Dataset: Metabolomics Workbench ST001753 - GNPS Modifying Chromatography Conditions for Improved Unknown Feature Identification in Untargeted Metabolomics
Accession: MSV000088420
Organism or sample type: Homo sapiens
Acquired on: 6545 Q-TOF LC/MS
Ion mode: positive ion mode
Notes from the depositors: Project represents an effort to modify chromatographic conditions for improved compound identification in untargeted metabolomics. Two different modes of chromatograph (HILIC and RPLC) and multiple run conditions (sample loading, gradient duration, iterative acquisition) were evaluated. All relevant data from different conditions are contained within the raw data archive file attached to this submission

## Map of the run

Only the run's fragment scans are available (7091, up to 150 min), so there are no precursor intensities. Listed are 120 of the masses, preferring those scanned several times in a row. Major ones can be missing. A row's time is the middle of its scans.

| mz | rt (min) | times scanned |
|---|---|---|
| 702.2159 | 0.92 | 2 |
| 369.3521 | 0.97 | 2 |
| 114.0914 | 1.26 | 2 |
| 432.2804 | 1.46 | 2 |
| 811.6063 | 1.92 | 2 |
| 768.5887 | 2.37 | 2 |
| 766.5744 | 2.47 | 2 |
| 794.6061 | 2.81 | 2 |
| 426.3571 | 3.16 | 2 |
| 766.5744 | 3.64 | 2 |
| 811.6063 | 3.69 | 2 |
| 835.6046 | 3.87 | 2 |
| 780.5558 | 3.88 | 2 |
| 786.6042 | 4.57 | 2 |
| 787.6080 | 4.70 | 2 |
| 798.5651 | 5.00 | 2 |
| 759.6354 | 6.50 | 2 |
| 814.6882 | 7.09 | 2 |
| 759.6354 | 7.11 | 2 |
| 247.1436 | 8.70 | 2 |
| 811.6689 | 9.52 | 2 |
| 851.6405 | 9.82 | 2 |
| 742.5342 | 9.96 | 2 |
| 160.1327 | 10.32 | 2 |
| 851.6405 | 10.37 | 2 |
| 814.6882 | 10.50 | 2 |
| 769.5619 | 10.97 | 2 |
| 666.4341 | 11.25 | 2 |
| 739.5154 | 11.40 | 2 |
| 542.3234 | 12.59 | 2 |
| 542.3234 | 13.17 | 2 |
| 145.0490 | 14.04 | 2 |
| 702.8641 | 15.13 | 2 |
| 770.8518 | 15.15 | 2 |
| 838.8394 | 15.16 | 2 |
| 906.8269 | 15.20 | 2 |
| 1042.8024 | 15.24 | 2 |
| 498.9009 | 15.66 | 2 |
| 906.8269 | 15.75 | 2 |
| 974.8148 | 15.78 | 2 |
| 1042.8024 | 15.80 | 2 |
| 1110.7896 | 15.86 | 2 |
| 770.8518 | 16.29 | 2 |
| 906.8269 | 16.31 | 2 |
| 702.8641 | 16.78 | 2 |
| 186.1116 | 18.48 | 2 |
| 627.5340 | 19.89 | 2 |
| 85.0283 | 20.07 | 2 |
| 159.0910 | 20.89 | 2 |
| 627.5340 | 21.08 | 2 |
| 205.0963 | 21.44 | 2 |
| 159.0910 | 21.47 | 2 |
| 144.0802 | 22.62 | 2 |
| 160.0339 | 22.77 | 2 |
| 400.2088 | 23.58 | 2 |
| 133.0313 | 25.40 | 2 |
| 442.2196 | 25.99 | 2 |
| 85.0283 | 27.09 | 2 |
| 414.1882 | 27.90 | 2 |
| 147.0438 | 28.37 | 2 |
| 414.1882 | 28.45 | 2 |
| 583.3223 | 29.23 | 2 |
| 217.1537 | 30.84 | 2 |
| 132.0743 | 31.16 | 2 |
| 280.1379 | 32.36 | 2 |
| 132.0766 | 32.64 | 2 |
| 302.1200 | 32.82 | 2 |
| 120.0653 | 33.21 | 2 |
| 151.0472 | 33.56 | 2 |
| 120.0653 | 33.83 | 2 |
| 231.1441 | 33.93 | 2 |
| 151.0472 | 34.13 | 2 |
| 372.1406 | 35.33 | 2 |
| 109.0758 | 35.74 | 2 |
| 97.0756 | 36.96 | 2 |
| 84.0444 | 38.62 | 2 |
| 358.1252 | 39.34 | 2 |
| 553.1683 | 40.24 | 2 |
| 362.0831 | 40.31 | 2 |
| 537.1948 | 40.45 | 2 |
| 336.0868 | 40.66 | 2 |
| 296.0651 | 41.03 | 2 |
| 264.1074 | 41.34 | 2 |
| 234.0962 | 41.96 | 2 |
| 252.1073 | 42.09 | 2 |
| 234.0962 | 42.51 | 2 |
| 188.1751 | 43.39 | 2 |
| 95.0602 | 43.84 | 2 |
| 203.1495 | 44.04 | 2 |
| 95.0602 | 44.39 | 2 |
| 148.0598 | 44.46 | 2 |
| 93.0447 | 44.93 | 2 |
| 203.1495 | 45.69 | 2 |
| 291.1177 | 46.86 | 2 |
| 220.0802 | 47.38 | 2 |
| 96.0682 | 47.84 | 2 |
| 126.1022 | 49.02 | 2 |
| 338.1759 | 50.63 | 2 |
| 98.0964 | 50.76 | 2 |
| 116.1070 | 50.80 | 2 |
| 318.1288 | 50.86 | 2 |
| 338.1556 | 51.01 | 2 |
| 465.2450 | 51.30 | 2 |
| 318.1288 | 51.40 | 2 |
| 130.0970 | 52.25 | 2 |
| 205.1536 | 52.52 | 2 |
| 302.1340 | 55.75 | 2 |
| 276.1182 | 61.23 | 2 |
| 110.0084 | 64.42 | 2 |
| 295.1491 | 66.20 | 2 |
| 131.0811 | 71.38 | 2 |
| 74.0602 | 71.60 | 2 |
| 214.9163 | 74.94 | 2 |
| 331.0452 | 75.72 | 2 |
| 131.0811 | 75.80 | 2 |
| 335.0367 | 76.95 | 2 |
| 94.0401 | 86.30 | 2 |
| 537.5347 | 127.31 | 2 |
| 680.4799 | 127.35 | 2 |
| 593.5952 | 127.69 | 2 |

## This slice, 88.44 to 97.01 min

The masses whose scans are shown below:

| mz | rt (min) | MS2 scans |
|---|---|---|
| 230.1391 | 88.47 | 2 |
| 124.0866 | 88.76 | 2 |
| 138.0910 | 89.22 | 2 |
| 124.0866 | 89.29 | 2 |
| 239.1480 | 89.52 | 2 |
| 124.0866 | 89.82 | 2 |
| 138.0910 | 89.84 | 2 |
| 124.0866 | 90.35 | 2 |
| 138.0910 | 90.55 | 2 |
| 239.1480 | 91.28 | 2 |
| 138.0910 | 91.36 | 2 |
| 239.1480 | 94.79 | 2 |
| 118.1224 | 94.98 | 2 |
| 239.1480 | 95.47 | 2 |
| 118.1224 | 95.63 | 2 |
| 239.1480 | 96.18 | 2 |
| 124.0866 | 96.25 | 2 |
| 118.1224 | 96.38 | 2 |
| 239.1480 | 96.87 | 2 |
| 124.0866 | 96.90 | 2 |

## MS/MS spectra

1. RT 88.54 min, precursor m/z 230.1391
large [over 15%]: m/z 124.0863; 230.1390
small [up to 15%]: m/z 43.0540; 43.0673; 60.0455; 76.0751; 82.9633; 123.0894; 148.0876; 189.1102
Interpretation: Fragment formulas: 124.0863 C6H10N3+, 43.0540 C3H7+. Composition C12H16N5+; not identified further.

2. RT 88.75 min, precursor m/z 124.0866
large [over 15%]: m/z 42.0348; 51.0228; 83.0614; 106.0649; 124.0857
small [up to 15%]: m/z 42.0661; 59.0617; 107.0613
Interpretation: Fragments: 83.0614 C4H7N2+, 51.0228 C4H3+, 42.0348 C2H4N+. Composition C6H10N3+; not identified further.

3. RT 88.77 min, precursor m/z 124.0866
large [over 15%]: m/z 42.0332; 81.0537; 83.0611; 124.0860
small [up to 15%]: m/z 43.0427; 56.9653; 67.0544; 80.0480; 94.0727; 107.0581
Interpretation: Fragments: 83.0611 C4H7N2+, 42.0332 C2H4N+. Composition C6H10N3+; not identified further.

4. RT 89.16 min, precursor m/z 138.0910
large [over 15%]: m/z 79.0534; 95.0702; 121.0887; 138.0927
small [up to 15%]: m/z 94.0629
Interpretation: C8H12NO+; most likely C8H11NO as [M+H]+. No structure assigned.
Possible structures for C8H11NO [M+H]+ (probability):
- 1-hydroxy-2-prop-2-enyl-4H-pyridine, C=CCC1=CCC=CN1O 0.07
- C=C1C=C[N+]2([O-])CCCC12 (in silico) 0.03
- none of these 0.90

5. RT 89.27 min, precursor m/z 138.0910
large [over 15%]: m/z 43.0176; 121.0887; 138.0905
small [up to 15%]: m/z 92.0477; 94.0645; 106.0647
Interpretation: Assigned ions: 106.0647 C7H8N+, 94.0645 C6H8N+, 43.0176 C2H3O+. C8H12NO+; most likely C8H11NO as [M+H]+. No structure assigned.
Possible structures (probability):
- C=C1C=C[N+]2([O-])CCCC12 as [M+H]+ (in silico) 0.13
- 2-ethyl-1-hydroxy-5-methylpyridin-1-ium, CCc1ccc(C)c[n+]1O as [M]+ 0.07
- 1-hydroxy-2-prop-2-enyl-4H-pyridine, C=CCC1=CCC=CN1O as [M+H]+ 0.07
- 3-ethyl-4-methyl-1-oxidopyridin-1-ium, CCc1c[n+]([O-])ccc1C as [M+H]+ 0.06
- none of these 0.67

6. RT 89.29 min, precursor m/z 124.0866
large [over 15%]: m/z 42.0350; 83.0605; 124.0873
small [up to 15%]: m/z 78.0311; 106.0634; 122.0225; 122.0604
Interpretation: Assigned product ions: 83.0605 C4H7N2+, 42.0350 C2H4N+. Composition C6H10N3+; not identified further.

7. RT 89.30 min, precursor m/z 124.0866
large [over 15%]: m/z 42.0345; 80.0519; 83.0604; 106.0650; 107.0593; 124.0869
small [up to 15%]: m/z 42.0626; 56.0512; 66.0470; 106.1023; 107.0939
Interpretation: Fragment formulas: 107.0593 C6H7N2+, 83.0604 C4H7N2+, 42.0345 C2H4N+. C6H10N3+; most likely C6H9N3 as [M+H]+. No structure assigned.
Possible structures for C6H9N3 [M+H]+ (probability):
- 2,4,6-trimethyl-1,3,5-triazine, Cc1nc(C)nc(C)n1 0.15
- Cyanomethine, Cc1cc(N)nc(C)n1 0.09
- 2,5-dimethylpyrimidin-4-amine, Cc1ncc(C)c(N)n1 0.03
- none of these 0.73

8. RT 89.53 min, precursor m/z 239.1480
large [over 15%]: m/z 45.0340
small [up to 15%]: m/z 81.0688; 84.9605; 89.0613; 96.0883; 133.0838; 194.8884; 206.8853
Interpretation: C10H23O6+; most likely C10H22O6 as [M+H]+. No structure assigned. A better scan would help confirm this.
Possible structures for C10H22O6 [M+H]+ (probability):
- pentaethylene glycol, OCCOCCOCCOCCOCCO 0.46
- none of these 0.54

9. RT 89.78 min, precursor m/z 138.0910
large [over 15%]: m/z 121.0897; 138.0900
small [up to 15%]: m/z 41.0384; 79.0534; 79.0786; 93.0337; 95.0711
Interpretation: Assigned ions: 79.0534 C6H7+, 41.0384 C3H5+. Composition C8H12NO+; not identified further.
Possible structures (probability):
- 1-hydroxy-3,4,5-trimethylpyridin-1-ium, Cc1c[n+](O)cc(C)c1C as [M]+ 0.12
- 2,4,6-Trimethylpyridine 1-oxide, Cc1cc(C)[n+]([O-])c(C)c1 as [M+H]+ 0.10
- 1-hydroxy-2,4,5-trimethylpyridin-1-ium, Cc1cc(C)[n+](O)cc1C as [M]+ 0.07
- 1-hydroxy-2,3,6-trimethylpyridin-1-ium, Cc1ccc(C)[n+](O)c1C as [M]+ 0.07
- none of these 0.64

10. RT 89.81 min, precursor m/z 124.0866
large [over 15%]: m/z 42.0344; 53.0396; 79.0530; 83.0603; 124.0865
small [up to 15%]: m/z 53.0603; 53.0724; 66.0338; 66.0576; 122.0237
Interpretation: Assigned ions: 83.0603 C4H7N2+, 42.0344 C2H4N+. Composition C6H10N3+; not identified further.

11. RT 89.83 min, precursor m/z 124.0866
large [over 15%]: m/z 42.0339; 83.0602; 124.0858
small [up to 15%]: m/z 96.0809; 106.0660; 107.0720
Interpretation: Assigned ions: 83.0602 C4H7N2+, 42.0339 C2H4N+. Composition C6H10N3+; not identified further. Class: Organonitrogen compounds.

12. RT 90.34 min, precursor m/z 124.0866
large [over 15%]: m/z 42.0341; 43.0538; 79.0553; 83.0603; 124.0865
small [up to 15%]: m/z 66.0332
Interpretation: Peaks explained: 83.0603 C4H7N2+, 66.0332 C4H4N+, 43.0538 C3H7+, 42.0341 C2H4N+. Composition C6H10N3+; not identified further.

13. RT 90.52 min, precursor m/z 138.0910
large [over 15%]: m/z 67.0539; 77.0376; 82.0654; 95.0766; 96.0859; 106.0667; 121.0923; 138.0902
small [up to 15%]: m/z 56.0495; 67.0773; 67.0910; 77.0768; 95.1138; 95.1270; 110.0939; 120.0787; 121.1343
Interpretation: Peaks explained: 82.0654 C5H8N+, 77.0376 C6H5+, 67.0539 C5H7+. C8H12NO+; most likely C8H11NO as [M+H]+. No structure assigned.

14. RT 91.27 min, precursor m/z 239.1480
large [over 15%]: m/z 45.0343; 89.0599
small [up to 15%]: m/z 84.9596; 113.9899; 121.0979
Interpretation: Assigned product ions: 89.0599 C4H9O2+, 45.0343 C2H5O+. Likely pentaethylene glycol, OCCOCCOCCOCCOCCO (C10H22O6, [M+H]+). Class: Organooxygen compounds.
Possible structures for C10H22O6 [M+H]+ (probability):
- pentaethylene glycol, OCCOCCOCCOCCOCCO 0.81
- none of these 0.19

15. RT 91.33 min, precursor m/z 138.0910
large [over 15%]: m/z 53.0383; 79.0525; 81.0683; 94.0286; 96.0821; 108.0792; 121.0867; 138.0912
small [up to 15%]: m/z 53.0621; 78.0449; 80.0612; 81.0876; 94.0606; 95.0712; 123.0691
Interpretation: Composition C8H12NO+; not identified further. A better scan would help confirm this.

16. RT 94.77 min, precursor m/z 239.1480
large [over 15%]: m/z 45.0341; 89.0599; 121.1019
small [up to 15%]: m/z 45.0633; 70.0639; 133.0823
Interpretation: Assigned ions: 121.1019 C9H13+, 89.0599 C4H9O2+, 45.0341 C2H5O+. [M+H]+ of C10H22O6; best candidate, uncertain: pentaethylene glycol, OCCOCCOCCOCCOCCO.
Possible structures for C10H22O6 [M+H]+ (probability):
- pentaethylene glycol, OCCOCCOCCOCCOCCO 0.65
- none of these 0.35

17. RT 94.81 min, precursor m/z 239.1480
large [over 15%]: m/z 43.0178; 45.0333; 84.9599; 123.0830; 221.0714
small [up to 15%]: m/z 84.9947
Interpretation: [M+H]+ of C10H22O6; best candidate, uncertain: pentaethylene glycol, OCCOCCOCCOCCOCCO. Class: Organooxygen compounds. A better scan would help confirm this.
Possible structures for C10H22O6 [M+H]+ (probability):
- pentaethylene glycol, OCCOCCOCCOCCOCCO 0.61
- none of these 0.39

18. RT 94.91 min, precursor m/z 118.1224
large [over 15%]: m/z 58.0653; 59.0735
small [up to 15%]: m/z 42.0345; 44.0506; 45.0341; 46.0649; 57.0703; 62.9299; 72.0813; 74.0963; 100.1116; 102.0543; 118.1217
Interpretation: Precursor loses C2H6O to 72.0813. Likely N,N-Diethylethanolamine, CCN(CC)CCO (C6H15NO, [M+H]+). Class: Organonitrogen compounds.
Possible structures for C6H15NO [M+H]+ (probability):
- N,N-Diethylethanolamine, CCN(CC)CCO 0.80
- none of these 0.20

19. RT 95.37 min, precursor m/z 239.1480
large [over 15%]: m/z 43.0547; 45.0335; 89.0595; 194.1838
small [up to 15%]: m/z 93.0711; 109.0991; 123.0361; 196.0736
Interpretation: Peaks explained: 89.0595 C4H9O2+, 45.0335 C2H5O+, 43.0547 C3H7+. [M+H]+ of C10H22O6; best candidate, uncertain: pentaethylene glycol, OCCOCCOCCOCCOCCO. Class: Organooxygen compounds.
Possible structures for C10H22O6 [M+H]+ (probability):
- pentaethylene glycol, OCCOCCOCCOCCOCCO 0.63
- none of these 0.37

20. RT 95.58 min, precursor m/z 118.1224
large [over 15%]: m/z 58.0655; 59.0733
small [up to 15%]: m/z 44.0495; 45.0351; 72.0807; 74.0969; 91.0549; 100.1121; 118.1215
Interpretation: Fragment formulas: 100.1121 C6H14N+, 74.0969 C4H12N+, 72.0807 C4H10N+, 58.0655 C3H8N+, 44.0495 C2H6N+. Likely N,N-Diethylethanolamine, CCN(CC)CCO (C6H15NO, [M+H]+). Class: Organonitrogen compounds.
Possible structures for C6H15NO [M+H]+ (probability):
- N,N-Diethylethanolamine, CCN(CC)CCO 0.85
- none of these 0.15

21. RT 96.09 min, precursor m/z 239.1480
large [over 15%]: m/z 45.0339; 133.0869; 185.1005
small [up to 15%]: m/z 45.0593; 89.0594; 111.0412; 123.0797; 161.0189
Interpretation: [M+H]+ of C10H22O6; probably pentaethylene glycol, OCCOCCOCCOCCOCCO or a near isomer. Class: Organooxygen compounds.
Possible structures for C10H22O6 [M+H]+ (probability):
- pentaethylene glycol, OCCOCCOCCOCCOCCO 0.31
- none of these 0.69

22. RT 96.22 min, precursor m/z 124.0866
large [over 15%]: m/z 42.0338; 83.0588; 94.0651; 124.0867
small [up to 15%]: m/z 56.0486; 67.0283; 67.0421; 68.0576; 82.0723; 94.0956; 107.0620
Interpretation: Composition C6H10N3+; not identified further. A better scan would help confirm this.

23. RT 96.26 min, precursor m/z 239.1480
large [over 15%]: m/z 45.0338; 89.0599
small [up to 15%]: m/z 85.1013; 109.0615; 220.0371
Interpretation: [M+H]+ of C10H22O6; best candidate, uncertain: pentaethylene glycol, OCCOCCOCCOCCOCCO. A better scan would help confirm this.
Possible structures for C10H22O6 [M+H]+ (probability):
- pentaethylene glycol, OCCOCCOCCOCCOCCO 0.59
- none of these 0.41

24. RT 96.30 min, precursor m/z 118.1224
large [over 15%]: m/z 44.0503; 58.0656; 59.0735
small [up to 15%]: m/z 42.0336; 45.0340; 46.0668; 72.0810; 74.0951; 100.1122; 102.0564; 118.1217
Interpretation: Fragment formulas: 72.0810 C4H10N+, 58.0656 C3H8N+, 45.0340 C2H5O+, 44.0503 C2H6N+. Likely N,N-Diethylethanolamine, CCN(CC)CCO (C6H15NO, [M+H]+). Class: Organonitrogen compounds.
Possible structures for C6H15NO [M+H]+ (probability):
- N,N-Diethylethanolamine, CCN(CC)CCO 0.80
- none of these 0.20

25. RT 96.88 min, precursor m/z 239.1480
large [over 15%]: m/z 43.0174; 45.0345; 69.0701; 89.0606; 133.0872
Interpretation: [M+H]+ of C10H22O6; best candidate, uncertain: pentaethylene glycol, OCCOCCOCCOCCOCCO. Class: Organooxygen compounds. A better scan would help confirm this.
Possible structures for C10H22O6 [M+H]+ (probability):
- pentaethylene glycol, OCCOCCOCCOCCOCCO 0.59
- none of these 0.41

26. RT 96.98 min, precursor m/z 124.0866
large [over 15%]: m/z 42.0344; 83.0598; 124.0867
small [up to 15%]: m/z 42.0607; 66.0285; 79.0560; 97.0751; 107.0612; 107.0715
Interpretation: Fragments: 83.0598 C4H7N2+, 42.0344 C2H4N+. Composition C6H10N3+; not identified further.

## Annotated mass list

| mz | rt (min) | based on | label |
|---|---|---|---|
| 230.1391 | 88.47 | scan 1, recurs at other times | C12H16N5+ (perhaps background, or a peak's tail) |
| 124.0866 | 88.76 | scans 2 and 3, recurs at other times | C6H10N3+ (perhaps background, or a peak's tail) |
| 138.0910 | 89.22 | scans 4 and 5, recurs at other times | probably C8H11NO [M+H]+ (perhaps background, or a peak's tail) |
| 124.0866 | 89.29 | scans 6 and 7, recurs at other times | probably C6H9N3 [M+H]+ (perhaps background, or a peak's tail) |
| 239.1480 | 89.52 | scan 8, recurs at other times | probably C10H22O6 [M+H]+ (perhaps background, or a peak's tail) |
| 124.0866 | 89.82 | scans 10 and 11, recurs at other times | C6H10N3+ (perhaps background, or a peak's tail) |
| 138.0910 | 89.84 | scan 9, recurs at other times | C8H12NO+ (perhaps background, or a peak's tail) |
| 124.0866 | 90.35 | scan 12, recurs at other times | C6H10N3+ (perhaps background, or a peak's tail) |
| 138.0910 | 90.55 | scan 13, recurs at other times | probably C8H11NO [M+H]+ (perhaps background, or a peak's tail) |
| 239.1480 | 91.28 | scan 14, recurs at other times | likely pentaethylene glycol, C10H22O6 [M+H]+, usually a lab contaminant (perhaps background, or a peak's tail) |
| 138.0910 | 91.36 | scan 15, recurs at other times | probably C8H12NO+ (perhaps background, or a peak's tail) |
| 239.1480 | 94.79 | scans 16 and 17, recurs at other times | tentatively pentaethylene glycol, C10H22O6 [M+H]+, usually a lab contaminant (perhaps background, or a peak's tail) |
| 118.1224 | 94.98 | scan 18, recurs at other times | likely N,N-Diethylethanolamine, C6H15NO [M+H]+, usually a lab contaminant (perhaps background, or a peak's tail) |
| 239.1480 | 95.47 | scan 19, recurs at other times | tentatively pentaethylene glycol, C10H22O6 [M+H]+, usually a lab contaminant (perhaps background, or a peak's tail) |
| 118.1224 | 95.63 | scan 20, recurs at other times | likely N,N-Diethylethanolamine, C6H15NO [M+H]+, usually a lab contaminant (perhaps background, or a peak's tail) |
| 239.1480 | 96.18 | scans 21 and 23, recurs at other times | likely pentaethylene glycol or an isomer, C10H22O6 [M+H]+, usually a lab contaminant (perhaps background, or a peak's tail) |
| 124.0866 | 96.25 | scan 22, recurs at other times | probably C6H10N3+ (perhaps background, or a peak's tail) |
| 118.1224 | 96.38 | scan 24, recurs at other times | likely N,N-Diethylethanolamine, C6H15NO [M+H]+, usually a lab contaminant (perhaps background, or a peak's tail) |
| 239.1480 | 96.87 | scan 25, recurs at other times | tentatively pentaethylene glycol, C10H22O6 [M+H]+, usually a lab contaminant (perhaps background, or a peak's tail) |
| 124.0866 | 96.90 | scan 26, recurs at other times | C6H10N3+ (perhaps background, or a peak's tail) |